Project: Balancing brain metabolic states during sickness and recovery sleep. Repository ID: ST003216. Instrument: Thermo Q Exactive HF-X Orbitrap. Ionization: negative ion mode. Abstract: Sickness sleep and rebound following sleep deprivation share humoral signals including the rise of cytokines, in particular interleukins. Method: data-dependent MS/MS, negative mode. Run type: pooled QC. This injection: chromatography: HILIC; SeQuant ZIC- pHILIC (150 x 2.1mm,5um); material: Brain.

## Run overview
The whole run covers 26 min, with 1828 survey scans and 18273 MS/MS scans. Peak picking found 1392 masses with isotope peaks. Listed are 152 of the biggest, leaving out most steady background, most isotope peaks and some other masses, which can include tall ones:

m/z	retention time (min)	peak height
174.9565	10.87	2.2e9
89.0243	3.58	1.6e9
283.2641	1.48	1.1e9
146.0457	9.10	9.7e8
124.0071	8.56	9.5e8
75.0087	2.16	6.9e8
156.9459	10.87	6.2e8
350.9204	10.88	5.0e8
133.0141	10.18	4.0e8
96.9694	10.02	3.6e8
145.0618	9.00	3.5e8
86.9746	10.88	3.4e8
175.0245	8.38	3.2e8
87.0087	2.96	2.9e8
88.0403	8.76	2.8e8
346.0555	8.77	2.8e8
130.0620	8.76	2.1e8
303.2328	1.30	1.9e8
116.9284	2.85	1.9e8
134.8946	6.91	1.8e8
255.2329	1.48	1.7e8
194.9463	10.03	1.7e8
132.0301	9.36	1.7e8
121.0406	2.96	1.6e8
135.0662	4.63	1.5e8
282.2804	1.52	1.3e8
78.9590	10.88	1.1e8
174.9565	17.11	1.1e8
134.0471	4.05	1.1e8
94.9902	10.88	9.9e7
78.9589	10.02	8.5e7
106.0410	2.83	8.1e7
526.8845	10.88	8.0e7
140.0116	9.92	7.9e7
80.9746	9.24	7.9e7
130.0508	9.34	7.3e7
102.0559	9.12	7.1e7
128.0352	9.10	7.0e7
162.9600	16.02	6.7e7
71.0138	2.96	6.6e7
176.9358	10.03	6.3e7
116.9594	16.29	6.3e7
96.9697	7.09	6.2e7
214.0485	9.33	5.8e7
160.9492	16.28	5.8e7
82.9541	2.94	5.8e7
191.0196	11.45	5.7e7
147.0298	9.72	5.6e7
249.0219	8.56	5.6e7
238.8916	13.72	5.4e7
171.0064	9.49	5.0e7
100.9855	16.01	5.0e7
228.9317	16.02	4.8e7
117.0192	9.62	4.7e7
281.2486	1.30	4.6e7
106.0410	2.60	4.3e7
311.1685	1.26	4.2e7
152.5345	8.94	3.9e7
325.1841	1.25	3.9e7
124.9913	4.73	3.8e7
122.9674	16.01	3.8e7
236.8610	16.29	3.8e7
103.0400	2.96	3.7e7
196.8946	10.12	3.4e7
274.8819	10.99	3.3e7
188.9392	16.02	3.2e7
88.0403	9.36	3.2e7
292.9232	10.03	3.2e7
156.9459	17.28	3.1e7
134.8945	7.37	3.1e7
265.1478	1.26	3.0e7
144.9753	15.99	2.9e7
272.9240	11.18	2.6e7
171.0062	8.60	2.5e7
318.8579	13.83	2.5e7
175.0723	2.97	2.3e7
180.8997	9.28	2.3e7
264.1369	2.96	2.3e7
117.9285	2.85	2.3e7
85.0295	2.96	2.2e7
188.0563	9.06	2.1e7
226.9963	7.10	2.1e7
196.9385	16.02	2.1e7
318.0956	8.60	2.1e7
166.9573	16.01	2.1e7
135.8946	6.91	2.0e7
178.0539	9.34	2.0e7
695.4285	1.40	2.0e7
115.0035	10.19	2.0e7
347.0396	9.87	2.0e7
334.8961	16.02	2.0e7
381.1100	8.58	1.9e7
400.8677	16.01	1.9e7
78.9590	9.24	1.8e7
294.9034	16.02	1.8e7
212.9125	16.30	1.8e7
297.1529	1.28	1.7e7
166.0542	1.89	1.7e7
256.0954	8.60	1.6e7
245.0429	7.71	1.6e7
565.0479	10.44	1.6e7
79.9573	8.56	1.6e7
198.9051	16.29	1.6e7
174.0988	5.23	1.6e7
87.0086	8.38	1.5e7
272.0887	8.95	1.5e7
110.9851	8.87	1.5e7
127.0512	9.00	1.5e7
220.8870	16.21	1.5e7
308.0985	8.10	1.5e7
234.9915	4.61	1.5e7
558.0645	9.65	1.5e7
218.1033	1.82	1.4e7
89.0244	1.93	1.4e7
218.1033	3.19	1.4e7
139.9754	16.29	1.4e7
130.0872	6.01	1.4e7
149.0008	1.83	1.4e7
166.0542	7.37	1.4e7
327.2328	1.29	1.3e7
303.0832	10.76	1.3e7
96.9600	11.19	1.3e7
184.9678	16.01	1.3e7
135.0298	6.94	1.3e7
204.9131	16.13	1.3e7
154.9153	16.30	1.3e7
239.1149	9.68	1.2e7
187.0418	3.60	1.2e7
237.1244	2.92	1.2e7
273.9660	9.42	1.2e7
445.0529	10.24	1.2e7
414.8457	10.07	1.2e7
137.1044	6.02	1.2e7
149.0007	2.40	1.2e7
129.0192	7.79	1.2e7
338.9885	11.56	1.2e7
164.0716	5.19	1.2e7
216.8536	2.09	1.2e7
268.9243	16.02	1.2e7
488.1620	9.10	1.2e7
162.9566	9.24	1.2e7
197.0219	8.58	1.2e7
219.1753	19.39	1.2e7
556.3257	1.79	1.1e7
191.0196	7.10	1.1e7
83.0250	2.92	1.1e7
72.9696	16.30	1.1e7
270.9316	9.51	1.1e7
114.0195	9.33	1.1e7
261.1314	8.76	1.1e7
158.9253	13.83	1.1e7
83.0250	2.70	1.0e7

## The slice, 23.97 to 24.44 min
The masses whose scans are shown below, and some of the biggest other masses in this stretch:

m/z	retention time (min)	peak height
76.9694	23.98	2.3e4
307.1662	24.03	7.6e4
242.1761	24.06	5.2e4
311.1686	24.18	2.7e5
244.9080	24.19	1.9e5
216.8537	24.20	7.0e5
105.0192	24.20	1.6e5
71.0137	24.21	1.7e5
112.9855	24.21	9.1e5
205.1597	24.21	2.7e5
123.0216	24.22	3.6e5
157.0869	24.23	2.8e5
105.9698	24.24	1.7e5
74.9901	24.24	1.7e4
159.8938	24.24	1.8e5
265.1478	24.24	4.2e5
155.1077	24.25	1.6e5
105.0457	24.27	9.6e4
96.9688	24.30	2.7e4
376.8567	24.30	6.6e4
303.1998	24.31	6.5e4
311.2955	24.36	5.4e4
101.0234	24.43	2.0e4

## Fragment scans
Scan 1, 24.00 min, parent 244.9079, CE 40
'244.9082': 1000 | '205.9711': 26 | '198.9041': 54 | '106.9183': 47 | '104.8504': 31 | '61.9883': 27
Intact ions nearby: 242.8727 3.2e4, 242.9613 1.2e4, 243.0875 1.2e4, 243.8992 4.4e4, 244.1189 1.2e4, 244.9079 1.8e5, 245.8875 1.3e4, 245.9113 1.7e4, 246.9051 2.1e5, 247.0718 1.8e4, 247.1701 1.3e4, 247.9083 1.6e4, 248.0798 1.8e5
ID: Best ion formula, uncertain: C8Cl3N2O-.

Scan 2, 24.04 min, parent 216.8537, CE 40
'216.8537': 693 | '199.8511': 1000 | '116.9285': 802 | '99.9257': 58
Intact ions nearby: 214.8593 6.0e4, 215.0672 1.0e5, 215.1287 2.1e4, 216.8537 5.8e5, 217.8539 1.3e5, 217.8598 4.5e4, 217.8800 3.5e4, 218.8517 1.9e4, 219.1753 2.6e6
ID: Likely inorganic or metal-containing ion.

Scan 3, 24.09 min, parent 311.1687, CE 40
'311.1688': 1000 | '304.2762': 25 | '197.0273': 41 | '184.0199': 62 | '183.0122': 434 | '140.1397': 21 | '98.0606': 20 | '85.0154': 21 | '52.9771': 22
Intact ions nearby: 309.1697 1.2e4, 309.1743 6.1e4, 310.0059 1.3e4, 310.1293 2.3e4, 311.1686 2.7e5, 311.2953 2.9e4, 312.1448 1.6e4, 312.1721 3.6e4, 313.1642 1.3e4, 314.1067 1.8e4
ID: Composition C17H27O3S-; not identified further. Likely class: Benzene and substituted derivatives.
Peak assignments: m/z 183.0122 C8H7O3S- loss of C9H20; m/z 184.0199 C8H8O3S-•; m/z 197.0273 C9H9O3S- loss of C8H18; m/z 311.1688 C17H27O3S- precursor

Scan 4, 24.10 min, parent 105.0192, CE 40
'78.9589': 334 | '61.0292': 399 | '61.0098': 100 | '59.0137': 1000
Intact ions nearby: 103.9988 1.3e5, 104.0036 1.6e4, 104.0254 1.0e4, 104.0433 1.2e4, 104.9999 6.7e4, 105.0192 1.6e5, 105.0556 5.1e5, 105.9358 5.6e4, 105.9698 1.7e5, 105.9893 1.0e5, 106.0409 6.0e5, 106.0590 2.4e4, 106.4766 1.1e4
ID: Composition C3H5O4-; not identified further.
Peak assignments: m/z 59.0137 C2H3O2- loss of CH2O2; m/z 61.0292 C2H5O2- loss of CO2

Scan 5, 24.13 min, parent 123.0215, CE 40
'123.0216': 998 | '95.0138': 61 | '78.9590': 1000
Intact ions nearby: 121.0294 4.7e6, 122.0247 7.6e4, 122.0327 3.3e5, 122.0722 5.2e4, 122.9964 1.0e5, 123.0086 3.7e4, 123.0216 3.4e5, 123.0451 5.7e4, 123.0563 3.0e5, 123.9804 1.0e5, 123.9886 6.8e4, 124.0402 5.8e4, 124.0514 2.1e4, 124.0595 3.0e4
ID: C3H8O3P-; most likely C3H9O3P as [M-H]-. No structure assigned. Likely class: Organic phosphonic acids and derivatives.
Peak assignments: m/z 78.9590 O3P- loss of C3H8; m/z 123.0216 C3H8O3P- precursor
Ranked candidates for C3H9O3P [M-H]-: propylphosphonic acid, CCCP(=O)(O)O, p=0.28; propan-2-ylphosphonic acid, CC(C)P(=O)(O)O, p=0.09; something else, p=0.63

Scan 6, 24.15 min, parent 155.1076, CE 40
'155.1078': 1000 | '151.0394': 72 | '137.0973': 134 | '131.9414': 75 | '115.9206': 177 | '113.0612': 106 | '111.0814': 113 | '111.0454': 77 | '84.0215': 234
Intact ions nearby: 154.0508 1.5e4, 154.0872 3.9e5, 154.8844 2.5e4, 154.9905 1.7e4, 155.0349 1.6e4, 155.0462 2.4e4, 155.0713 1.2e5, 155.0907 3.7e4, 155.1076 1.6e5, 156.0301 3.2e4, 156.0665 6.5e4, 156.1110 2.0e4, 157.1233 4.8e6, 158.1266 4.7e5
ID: C9H15O2-; most likely C9H16O2 as [M-H]-. No structure assigned.
Peak assignments: m/z 111.0454 C6H7O2- loss of C3H8; m/z 111.0814 C7H11O- loss of C2H4O; m/z 113.0612 C6H9O2- loss of C3H6; m/z 137.0973 C9H13O- loss of H2O; m/z 155.1078 C9H15O2- precursor
Ranked candidates for C9H16O2 [M-H]-: 4-Hydroxynonenal, CCCCCC(O)C=CC=O, p=0.34; something else, p=0.66

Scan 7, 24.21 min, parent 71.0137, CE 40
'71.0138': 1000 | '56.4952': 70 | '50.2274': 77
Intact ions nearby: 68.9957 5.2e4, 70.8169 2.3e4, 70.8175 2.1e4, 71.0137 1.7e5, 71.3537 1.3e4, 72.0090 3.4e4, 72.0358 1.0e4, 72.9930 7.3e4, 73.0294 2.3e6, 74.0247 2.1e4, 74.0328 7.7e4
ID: Best ion formula, uncertain: C3H3O2-. Another ion of the same compound would help confirm this.

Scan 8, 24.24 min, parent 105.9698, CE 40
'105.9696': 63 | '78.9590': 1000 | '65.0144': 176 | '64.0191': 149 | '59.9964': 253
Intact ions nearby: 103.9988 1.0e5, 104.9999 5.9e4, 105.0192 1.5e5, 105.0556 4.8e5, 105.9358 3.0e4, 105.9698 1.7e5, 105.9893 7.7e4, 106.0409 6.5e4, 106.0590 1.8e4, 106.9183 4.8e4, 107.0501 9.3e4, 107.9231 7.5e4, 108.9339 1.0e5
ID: Composition CHNO3P-; not identified further. Another ion of the same compound would help confirm this.
Peak assignments: m/z 78.9590 O3P- loss of HCN; m/z 105.9696 CHNO3P- precursor

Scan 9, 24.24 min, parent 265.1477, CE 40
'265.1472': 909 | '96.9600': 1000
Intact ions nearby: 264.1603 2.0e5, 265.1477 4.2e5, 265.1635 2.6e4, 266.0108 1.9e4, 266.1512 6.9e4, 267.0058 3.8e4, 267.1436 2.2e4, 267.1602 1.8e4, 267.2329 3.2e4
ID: C12H25O4S-; most likely C12H26O4S as [M-H]-. No structure assigned. Likely class: Organic sulfuric acids and derivatives.
Peak assignments: m/z 96.9600 HO4S- loss of C12H24; m/z 265.1472 C12H25O4S- precursor

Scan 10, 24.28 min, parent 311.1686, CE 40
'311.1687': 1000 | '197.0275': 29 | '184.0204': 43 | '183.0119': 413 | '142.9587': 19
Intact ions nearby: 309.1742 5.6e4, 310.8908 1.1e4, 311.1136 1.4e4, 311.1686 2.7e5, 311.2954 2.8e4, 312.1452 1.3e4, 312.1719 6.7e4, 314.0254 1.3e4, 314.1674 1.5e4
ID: Composition C17H27O3S-; not identified further. Likely class: Benzene and substituted derivatives.
Peak assignments: m/z 183.0119 C8H7O3S- loss of C9H20; m/z 184.0204 C8H8O3S-•; m/z 197.0275 C9H9O3S- loss of C8H18; m/z 311.1687 C17H27O3S- precursor

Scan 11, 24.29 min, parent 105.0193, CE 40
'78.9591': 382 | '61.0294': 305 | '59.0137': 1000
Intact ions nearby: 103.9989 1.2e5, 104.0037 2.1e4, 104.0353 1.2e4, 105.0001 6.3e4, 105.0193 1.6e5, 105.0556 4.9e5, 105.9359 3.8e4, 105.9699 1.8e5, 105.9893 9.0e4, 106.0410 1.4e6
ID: Composition C3H5O4-; not identified further.
Peak assignments: m/z 59.0137 C2H3O2- loss of CH2O2; m/z 61.0294 C2H5O2- loss of CO2

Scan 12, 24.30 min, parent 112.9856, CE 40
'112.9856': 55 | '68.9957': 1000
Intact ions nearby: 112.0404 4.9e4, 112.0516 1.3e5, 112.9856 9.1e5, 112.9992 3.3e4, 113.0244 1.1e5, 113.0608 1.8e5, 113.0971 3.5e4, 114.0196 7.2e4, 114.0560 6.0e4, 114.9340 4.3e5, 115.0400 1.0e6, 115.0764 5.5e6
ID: [M-H]- of C2HF3O2; best candidate, uncertain: Trifluoroacetic acid, O=C(O)C(F)(F)F. Likely class: Carboxylic acids and derivatives.
Peak assignments: m/z 68.9957 CF3- loss of CO2; m/z 112.9856 C2F3O2- precursor
Ranked candidates for C2HF3O2 [M-H]-: Trifluoroacetic acid, O=C(O)C(F)(F)F, p=0.51; 2,2-difluoro-2-hydroxyacetyl fluoride, O=C(F)C(O)(F)F, p=0.09; 3,3,4-trifluorodioxetane, FC1OOC1(F)F, p=0.04; something else, p=0.36

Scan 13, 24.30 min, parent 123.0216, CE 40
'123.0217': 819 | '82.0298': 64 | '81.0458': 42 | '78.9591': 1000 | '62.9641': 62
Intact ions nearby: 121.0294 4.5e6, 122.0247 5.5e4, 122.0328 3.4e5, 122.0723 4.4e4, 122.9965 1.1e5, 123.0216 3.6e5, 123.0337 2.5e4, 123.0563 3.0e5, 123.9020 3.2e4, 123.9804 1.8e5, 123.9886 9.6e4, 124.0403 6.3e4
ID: C3H8O3P-; most likely C3H9O3P as [M-H]-. No structure assigned. Likely class: Organic phosphonic acids and derivatives.
Peak assignments: m/z 78.9591 O3P- loss of C3H8; m/z 123.0217 C3H8O3P- precursor
Ranked candidates for C3H9O3P [M-H]-: propylphosphonic acid, CCCP(=O)(O)O, p=0.28; propan-2-ylphosphonic acid, CC(C)P(=O)(O)O, p=0.09; something else, p=0.63

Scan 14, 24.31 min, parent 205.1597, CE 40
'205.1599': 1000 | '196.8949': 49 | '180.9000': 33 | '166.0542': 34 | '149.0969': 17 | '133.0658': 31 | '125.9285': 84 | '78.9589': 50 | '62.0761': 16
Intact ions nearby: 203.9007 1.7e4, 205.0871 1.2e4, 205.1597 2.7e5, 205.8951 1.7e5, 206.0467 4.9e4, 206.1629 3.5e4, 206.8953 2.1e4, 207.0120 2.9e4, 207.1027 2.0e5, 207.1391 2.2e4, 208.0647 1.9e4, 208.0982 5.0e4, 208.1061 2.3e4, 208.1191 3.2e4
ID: Best ion formula, uncertain: C14H21O-. This spectrum alone may not be enough to confirm it.

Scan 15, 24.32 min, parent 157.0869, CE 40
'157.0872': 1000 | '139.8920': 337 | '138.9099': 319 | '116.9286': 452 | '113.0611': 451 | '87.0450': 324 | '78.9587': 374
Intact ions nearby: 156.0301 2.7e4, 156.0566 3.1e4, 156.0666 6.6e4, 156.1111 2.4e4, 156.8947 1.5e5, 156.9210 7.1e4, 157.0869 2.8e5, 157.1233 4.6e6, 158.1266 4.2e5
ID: C8H13O3-; most likely C8H14O3 as [M-H]-. No structure assigned. The spectrum may be mixed.

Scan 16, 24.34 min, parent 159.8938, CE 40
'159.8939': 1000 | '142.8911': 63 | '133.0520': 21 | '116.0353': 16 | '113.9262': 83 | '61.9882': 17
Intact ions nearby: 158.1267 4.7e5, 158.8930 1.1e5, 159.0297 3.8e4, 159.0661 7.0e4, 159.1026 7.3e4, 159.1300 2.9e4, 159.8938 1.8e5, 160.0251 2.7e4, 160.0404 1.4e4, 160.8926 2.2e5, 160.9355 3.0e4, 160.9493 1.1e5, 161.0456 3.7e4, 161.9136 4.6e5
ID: Likely inorganic or metal-containing ion.

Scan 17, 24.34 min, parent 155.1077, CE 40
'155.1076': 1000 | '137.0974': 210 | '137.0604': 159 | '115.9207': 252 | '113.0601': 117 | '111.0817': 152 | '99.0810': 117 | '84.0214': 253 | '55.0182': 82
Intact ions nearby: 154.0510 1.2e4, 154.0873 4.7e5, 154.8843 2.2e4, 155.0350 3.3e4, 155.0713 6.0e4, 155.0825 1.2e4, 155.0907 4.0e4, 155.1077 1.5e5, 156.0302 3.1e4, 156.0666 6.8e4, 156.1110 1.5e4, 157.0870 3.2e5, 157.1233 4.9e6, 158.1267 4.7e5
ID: C9H15O2-; most likely C9H16O2 as [M-H]-. No structure assigned. Likely class: Fatty Acyls.
Peak assignments: m/z 55.0182 C3H3O- loss of C6H12O; m/z 99.0810 C6H11O- loss of C3H4O; m/z 111.0817 C7H11O- loss of C2H4O; m/z 113.0601 C6H9O2- loss of C3H6; m/z 137.0974 C9H13O- loss of H2O; m/z 155.1076 C9H15O2- precursor
Ranked candidates for C9H16O2 [M-H]-: 4-Hydroxynonenal, CCCCCC(O)C=CC=O, p=0.35; something else, p=0.65

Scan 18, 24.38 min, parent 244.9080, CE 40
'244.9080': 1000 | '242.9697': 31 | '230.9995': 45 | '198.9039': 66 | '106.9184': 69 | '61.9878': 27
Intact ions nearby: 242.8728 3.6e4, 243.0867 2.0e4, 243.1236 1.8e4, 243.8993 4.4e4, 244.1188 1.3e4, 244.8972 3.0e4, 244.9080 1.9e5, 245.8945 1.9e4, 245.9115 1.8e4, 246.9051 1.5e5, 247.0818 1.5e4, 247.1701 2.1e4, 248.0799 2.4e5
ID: Likely inorganic or metal-containing ion.

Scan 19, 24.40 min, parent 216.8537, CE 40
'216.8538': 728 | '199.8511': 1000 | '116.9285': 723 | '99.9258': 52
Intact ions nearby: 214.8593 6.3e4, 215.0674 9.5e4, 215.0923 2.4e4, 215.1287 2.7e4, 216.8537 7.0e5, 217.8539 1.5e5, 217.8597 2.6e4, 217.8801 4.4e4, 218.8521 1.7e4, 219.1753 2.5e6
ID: Likely inorganic or metal-containing ion.

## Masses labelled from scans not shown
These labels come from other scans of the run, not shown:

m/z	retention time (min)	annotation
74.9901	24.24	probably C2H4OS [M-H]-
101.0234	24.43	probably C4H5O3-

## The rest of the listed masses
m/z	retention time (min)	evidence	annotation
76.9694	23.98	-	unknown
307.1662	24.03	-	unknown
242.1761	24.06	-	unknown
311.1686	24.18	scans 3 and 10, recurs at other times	C17H27O3S- (perhaps background, or a peak's tail)
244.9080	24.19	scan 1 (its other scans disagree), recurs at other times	tentatively C8Cl3N2O- (perhaps background, or a peak's tail)
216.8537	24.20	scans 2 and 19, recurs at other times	probably an inorganic or metal-containing ion (perhaps background, or a peak's tail)
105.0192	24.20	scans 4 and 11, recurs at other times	C3H5O4- (perhaps background, or a peak's tail)
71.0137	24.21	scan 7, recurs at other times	tentatively C3H3O2- (perhaps background, or a peak's tail)
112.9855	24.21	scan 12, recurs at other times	tentatively Trifluoroacetic acid, C2HF3O2 [M-H]-, usually a lab contaminant (perhaps background, or a peak's tail)
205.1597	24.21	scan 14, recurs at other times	tentatively C14H21O- (perhaps background, or a peak's tail)
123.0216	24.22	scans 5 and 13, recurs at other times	probably C3H9O3P [M-H]- (perhaps background, or a peak's tail)
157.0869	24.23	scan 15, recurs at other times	probably C8H14O3 [M-H]- (the spectrum may be mixed) (perhaps background, or a peak's tail)
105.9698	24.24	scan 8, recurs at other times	probably CHNO3P- (perhaps background, or a peak's tail)
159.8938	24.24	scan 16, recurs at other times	probably an inorganic or metal-containing ion (perhaps background, or a peak's tail)
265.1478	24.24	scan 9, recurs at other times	probably C12H26O4S [M-H]- (perhaps background, or a peak's tail)
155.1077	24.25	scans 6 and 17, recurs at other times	probably C9H16O2 [M-H]- (perhaps background, or a peak's tail)
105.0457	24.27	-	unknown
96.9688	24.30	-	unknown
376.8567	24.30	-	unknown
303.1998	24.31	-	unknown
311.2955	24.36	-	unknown